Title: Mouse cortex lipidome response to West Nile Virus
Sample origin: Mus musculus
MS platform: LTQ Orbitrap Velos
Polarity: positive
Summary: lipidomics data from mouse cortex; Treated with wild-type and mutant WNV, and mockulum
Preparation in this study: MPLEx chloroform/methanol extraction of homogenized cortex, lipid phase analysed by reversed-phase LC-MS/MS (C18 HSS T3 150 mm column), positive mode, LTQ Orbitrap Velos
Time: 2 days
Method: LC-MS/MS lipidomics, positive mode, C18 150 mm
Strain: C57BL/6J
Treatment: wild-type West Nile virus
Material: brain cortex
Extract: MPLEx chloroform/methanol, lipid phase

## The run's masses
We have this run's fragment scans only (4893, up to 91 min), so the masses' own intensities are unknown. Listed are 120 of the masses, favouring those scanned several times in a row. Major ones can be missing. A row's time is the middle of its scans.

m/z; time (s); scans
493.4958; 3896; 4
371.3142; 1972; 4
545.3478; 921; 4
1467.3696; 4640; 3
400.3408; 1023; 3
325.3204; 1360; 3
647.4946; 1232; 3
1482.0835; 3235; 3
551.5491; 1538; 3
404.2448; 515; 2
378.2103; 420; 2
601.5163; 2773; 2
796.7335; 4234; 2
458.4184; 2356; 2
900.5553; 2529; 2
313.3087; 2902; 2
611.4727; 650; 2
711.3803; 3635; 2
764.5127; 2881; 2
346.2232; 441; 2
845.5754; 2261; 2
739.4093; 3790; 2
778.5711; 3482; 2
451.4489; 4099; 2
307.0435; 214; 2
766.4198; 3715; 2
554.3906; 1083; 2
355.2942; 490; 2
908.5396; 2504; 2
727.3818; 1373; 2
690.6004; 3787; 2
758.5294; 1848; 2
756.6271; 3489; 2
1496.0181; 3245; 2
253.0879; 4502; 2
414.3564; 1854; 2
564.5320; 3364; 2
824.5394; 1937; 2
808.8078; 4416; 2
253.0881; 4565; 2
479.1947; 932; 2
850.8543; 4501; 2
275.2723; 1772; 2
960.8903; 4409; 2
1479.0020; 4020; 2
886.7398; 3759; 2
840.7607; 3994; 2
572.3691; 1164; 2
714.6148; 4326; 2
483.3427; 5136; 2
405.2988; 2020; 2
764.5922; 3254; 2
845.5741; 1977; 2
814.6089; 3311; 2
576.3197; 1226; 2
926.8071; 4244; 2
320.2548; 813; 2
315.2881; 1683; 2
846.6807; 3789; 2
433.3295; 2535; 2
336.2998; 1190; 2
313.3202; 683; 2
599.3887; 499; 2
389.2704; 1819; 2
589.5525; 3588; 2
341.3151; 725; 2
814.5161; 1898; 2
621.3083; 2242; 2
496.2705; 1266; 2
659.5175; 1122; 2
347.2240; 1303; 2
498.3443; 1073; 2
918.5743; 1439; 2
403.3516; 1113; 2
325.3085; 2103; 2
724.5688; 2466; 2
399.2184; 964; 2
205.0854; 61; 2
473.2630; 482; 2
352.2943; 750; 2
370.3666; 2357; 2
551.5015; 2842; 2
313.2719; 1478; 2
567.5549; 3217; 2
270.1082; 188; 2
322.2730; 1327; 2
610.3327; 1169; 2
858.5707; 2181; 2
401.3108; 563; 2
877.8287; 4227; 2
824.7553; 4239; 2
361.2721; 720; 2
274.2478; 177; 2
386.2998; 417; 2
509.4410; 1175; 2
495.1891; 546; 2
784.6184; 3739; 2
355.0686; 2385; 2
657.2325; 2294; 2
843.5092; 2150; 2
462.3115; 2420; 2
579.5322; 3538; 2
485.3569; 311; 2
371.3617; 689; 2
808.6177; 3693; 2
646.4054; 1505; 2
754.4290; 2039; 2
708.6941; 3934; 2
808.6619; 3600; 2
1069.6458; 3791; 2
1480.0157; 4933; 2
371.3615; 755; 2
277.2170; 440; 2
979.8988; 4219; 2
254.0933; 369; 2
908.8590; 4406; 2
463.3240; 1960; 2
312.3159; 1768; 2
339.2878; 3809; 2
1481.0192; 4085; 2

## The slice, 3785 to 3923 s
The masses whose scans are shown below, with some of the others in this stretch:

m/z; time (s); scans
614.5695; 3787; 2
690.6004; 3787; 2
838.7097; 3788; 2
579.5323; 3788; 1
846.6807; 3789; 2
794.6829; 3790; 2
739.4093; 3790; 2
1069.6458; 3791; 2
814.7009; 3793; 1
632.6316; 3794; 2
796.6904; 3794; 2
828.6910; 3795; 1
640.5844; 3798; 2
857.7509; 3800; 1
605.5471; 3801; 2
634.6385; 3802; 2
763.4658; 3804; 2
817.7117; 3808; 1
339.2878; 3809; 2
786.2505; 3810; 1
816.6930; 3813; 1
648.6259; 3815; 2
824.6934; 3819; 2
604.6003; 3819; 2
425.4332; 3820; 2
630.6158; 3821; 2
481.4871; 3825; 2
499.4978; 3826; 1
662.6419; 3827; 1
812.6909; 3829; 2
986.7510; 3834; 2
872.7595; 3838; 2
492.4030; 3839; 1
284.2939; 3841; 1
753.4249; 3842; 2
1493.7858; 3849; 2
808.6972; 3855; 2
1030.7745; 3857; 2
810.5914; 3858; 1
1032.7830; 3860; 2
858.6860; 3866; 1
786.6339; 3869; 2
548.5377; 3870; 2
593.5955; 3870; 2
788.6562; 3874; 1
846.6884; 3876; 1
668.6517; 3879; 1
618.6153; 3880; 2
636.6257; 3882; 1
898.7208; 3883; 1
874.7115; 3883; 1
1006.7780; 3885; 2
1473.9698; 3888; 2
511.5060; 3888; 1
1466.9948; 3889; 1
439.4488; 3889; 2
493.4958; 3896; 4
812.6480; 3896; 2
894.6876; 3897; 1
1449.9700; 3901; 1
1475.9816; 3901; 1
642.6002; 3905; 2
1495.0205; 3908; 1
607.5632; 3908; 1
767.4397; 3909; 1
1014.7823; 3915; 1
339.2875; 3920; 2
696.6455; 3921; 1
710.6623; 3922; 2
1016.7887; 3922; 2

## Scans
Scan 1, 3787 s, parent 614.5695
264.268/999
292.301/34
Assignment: A weak lead: Cer 37:0;O4, C37H75NO5, [M+H]+.
Peaks: 264.268 C18H34N+

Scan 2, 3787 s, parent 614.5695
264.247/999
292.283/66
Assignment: Ion formula probably C37H76NO5+.

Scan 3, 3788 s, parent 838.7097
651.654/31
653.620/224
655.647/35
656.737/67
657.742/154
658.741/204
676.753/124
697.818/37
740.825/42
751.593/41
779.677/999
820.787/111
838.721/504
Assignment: Composition C50H96NO8+; not identified further. Class: Sphingolipids. This scan alone may not settle the call.
Peaks: 779.677 C48H91O7+ (C2H5NO lost) | 838.721 precursor

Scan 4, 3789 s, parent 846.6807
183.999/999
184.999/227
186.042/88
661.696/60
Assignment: A weak lead: PC 40:1, C48H94NO8P, [M+H]+. What was isolated is the M+2 isotope of that ion.

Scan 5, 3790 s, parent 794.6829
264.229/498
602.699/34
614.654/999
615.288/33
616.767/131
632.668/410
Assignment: Ion formula probably C48H92NO7+.

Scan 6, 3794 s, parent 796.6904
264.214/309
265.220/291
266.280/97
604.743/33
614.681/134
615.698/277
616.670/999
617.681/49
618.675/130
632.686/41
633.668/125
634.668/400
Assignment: Ion formula probably C48H92NO7+. What was isolated is the M+2 isotope of that ion.

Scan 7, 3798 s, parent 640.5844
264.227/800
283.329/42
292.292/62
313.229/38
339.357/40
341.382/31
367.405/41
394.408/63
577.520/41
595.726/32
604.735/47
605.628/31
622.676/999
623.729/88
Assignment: Ion formula probably C39H78NO5+. Much of the strong signal is not assigned to this ion.

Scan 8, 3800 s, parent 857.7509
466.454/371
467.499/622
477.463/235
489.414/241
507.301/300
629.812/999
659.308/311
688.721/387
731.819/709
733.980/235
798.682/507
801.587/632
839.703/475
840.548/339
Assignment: Ion formula probably C50H101N2O8+. This scan alone may not settle the call.

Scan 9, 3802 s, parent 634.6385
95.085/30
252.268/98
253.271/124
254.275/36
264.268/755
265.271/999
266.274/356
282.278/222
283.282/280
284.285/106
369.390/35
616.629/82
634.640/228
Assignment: Ion formula probably C42H82NO2+. What was isolated is the M+2 isotope of that ion.

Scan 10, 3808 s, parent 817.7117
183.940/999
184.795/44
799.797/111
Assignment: Ion formula probably C47H98N2O6P+. This scan alone may not settle the call. Much of the strong signal is not assigned to this ion.

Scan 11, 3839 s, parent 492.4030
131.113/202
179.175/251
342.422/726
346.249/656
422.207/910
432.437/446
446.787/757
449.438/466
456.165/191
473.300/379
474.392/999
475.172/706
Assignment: Ion formula probably C30H54NO4+.

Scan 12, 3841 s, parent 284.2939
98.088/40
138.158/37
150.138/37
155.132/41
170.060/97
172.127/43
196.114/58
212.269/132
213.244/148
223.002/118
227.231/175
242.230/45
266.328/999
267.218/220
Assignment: Ion formula probably C18H38NO+.

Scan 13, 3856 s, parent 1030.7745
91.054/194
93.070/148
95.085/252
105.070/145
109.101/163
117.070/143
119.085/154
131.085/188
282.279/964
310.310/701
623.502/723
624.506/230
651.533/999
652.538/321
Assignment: Ion formula probably C61H109NO9P+. This scan alone may not settle the call.
Possible structures for C61H108NO9P [M+H]+ (probability): CCC=CCC=CCC=CCCCCCCCCCC(=O)OCC(COP(=O)(O)OCCNC(=O)CCCCCCCCCCCCCCC)OC(=O)CCCCCCCCCC=CCC=CCC=CCC, p=6% | CCC=CCC=CCC=CCC=CCC=CCC=CCCCCCCCCCCCCCCCCC(=O)OCC(COP(=O)(O)OCCNC(=O)CCCCCCCCCCCCCCC)OC(=O)CCC, p=3% | CCC=CCC=CCC=CCCCCCCCCCC(=O)OC(COC(=O)CCCCCCC=CCC=CCC=CCCCCC)COP(=O)(O)OCCNC(=O)CCCCCCCCCCCCCCC, p=3% | something else, p=88%
Peaks: 91.054 C7H7+ | 93.070 C7H9+ | 95.085 C7H11+ | 105.070 C8H9+ | 109.101 C8H13+ | 117.070 C9H9+ | 119.085 C9H11+ | 131.085 C10H11+ | 282.279 C18H36NO+ | 310.310 C20H40NO+

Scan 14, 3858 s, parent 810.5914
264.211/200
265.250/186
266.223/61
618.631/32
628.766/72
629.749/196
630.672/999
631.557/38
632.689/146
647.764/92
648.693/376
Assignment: Ion formula probably C44H86NNaO8P+. This ion alone may not settle the call. Much of the strong signal is not assigned to this ion.

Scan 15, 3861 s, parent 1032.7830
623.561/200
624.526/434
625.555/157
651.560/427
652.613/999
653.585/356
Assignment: Ion formula probably C61H109NO9P+. What was isolated is the M+2 isotope of that ion.

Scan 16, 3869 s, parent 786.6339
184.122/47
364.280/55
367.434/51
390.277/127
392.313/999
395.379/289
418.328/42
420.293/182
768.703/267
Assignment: Ion formula probably C45H89NO7P+. This scan alone may not settle the call.

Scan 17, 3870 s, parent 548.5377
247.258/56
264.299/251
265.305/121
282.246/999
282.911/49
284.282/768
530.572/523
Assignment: Ion formula probably C36H70NO2+. This scan alone may not settle the call. Much of the strong signal is not assigned to this ion.

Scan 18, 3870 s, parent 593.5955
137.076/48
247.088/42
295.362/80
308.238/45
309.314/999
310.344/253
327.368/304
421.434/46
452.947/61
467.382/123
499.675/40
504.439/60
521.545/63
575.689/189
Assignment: Likely formula C38H76N2O2 ([M+H]+, ion C38H77N2O2+). Class: Fatty Acyls. This scan alone may not settle the call.
Possible structures for C38H76N2O2 [M+H]+ (probability): N-[1-(octadecanoylamino)ethyl]octadecanamide, CCCCCCCCCCCCCCCCCC(=O)NC(C)NC(=O)CCCCCCCCCCCCCCCCC, p=34% | something else, p=66%
Peaks: 309.314 C21H41O+

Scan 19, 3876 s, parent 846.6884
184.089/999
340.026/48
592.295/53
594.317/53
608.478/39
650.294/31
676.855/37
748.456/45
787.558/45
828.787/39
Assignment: Likely formula C48H96NO8P ([M+H]+, ion C48H97NO8P+). This scan alone may not settle the call.

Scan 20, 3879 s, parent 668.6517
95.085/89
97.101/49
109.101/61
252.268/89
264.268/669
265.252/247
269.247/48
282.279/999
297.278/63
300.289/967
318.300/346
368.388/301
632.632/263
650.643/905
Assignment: Probably Cer 42:0;O3, C42H85NO4, as [M+H]+.
Peaks: 95.085 C7H11+ | 97.101 C7H13+ | 109.101 C8H13+ | 252.268 C17H34N+ | 264.268 C18H34N+ | 265.252 C18H33O+ | 269.247 C17H33O2+ | 282.279 C18H36NO+ | 297.278 C19H37O2+ | 300.289 C18H38NO2+ | 318.300 C18H40NO3+ | 368.388 C24H50NO+ | 632.632 C42H82NO2+ (2 H2O lost) | 650.643 C42H84NO3+ (H2O lost)

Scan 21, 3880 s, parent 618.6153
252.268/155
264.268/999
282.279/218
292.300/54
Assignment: Composition C41H80NO2+; not identified further. Class: Sphingolipids.
Peaks: 252.268 C17H34N+ | 264.268 C18H34N+ | 282.279 C18H36NO+ | 292.300 C20H38N+

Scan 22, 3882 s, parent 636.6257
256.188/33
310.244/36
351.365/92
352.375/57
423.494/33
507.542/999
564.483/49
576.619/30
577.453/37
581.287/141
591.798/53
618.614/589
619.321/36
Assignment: Ion formula probably C41H82NO3+.

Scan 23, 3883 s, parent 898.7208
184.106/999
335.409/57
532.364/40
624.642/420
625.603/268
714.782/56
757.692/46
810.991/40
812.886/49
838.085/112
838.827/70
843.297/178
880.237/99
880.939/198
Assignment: Ion formula probably C52H101NO8P+. This scan alone may not settle the call.

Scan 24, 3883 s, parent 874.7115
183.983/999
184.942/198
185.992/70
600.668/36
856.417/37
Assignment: Ion formula probably C50H99NO8P+. What was isolated is the M+2 isotope of that ion.

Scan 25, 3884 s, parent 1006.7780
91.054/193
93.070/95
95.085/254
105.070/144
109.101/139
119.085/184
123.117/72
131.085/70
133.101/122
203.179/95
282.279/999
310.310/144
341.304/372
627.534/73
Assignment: Ion formula probably C59H109NO9P+.
Possible structures for C59H108NO9P [M+H]+ (probability): CCCCCC=CCC=CCC=CCC=CCCCC(=O)OC(COC(=O)CCCCCCCCCCCCCCCCC)COP(=O)(O)OCCNC(=O)CCCCCCCCCCCCCCC, p=25% | CCCCCC=CCC=CCC=CCC=CCCCC(=O)OCC(COP(=O)(O)OCCNC(=O)CCCCCCCCCCCCCCC)OC(=O)CCCCCCCCCCCCCCCCC, p=20% | something else, p=55%
Peaks: 91.054 C7H7+ | 93.070 C7H9+ | 95.085 C7H11+ | 105.070 C8H9+ | 109.101 C8H13+ | 119.085 C9H11+ | 123.117 C9H15+ | 131.085 C10H11+ | 133.101 C10H13+ | 203.179 C15H23+ | 282.279 C18H36NO+ | 310.310 C20H40NO+ | 341.304 C21H41O3+ | 627.534 C41H71O4+

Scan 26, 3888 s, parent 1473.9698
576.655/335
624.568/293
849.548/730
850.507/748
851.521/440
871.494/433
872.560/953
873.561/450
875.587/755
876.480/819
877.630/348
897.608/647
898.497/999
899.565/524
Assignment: Ion formula probably C81H144NaO17P2+. This scan alone may not settle the call. Much of the strong signal is not assigned to this ion.

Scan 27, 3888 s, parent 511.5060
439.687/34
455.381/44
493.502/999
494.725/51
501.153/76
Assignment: Ion formula probably C33H67O3+. This scan alone may not settle the call.

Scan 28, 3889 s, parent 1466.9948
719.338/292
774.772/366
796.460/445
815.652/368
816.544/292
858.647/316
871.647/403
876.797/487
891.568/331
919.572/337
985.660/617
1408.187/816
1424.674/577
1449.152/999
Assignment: Ion formula probably C81H144NO17P2+. What was isolated is the M+2 isotope of that ion.

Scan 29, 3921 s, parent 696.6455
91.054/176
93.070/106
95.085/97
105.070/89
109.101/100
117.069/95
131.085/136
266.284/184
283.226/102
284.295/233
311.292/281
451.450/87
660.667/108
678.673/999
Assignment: Small ions: 131.085 C10H11+, 117.069 C9H9+, 109.101 C8H13+, 105.070 C8H9+, 95.085 C7H11+, 93.070 C7H9+, 91.054 C7H7+. Possible markers: 91.054 (benzyl or tropylium).

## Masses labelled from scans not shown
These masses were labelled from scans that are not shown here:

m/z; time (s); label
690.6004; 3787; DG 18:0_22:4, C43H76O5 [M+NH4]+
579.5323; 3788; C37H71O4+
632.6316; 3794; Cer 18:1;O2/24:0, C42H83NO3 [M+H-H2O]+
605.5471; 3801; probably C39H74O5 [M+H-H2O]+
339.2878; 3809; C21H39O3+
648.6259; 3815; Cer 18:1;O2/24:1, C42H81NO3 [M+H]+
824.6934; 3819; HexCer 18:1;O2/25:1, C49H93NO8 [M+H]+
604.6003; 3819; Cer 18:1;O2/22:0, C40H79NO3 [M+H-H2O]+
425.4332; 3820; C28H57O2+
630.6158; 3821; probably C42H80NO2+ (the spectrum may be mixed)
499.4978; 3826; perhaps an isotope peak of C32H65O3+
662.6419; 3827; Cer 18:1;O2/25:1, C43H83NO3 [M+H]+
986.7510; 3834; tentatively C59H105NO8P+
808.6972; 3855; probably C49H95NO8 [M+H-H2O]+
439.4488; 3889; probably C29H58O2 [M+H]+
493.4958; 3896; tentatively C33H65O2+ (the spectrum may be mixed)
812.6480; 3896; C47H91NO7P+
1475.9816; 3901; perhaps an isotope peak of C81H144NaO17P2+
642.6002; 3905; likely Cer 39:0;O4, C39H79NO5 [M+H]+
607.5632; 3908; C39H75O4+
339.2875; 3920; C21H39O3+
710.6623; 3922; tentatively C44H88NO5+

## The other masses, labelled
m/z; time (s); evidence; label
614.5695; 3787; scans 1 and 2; tentatively Cer 37:0;O4, C37H75NO5 [M+H]+
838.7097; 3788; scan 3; probably C50H96NO8+
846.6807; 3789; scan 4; perhaps an isotope peak of C48H95NO8P+
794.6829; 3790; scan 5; tentatively C48H92NO7+
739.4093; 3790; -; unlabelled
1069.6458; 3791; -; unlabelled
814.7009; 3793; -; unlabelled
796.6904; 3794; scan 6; perhaps an isotope peak of C48H92NO7+
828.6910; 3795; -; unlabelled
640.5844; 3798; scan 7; tentatively C39H78NO5+ (the spectrum may be mixed)
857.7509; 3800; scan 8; tentatively C50H101N2O8+
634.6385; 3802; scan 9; perhaps an isotope peak of C42H82NO2+
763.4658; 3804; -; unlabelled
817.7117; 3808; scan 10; tentatively C47H98N2O6P+ (the spectrum may be mixed)
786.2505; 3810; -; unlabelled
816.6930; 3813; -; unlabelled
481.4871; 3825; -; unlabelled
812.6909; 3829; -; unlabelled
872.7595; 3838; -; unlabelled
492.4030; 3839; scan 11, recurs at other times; tentatively C30H54NO4+ (perhaps background, or a peak's tail)
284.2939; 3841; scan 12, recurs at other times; tentatively C18H38NO+ (perhaps background, or a peak's tail)
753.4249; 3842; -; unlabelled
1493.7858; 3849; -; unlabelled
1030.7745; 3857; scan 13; tentatively C61H109NO9P+
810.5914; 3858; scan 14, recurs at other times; tentatively C44H86NNaO8P+ (the spectrum may be mixed) (perhaps background, or a peak's tail)
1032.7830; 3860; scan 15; perhaps an isotope peak of C61H109NO9P+
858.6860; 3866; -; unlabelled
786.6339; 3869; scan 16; tentatively C45H89NO7P+
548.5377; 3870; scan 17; tentatively C36H70NO2+ (the spectrum may be mixed)
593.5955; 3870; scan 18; probably C38H76N2O2 [M+H]+
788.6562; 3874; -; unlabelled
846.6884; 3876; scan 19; probably C48H96NO8P [M+H]+
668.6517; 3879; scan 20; likely Cer 42:0;O3, C42H85NO4 [M+H]+
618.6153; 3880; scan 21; C41H80NO2+
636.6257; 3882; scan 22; tentatively C41H82NO3+
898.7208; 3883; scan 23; tentatively C52H101NO8P+
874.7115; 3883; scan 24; perhaps an isotope peak of C50H99NO8P+
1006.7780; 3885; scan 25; tentatively C59H109NO9P+
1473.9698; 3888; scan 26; tentatively C81H144NaO17P2+ (the spectrum may be mixed)
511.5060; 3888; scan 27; tentatively C33H67O3+
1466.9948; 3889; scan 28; perhaps an isotope peak of C81H144NO17P2+
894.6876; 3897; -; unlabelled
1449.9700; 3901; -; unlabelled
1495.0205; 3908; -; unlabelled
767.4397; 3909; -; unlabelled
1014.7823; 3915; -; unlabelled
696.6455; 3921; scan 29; unlabelled
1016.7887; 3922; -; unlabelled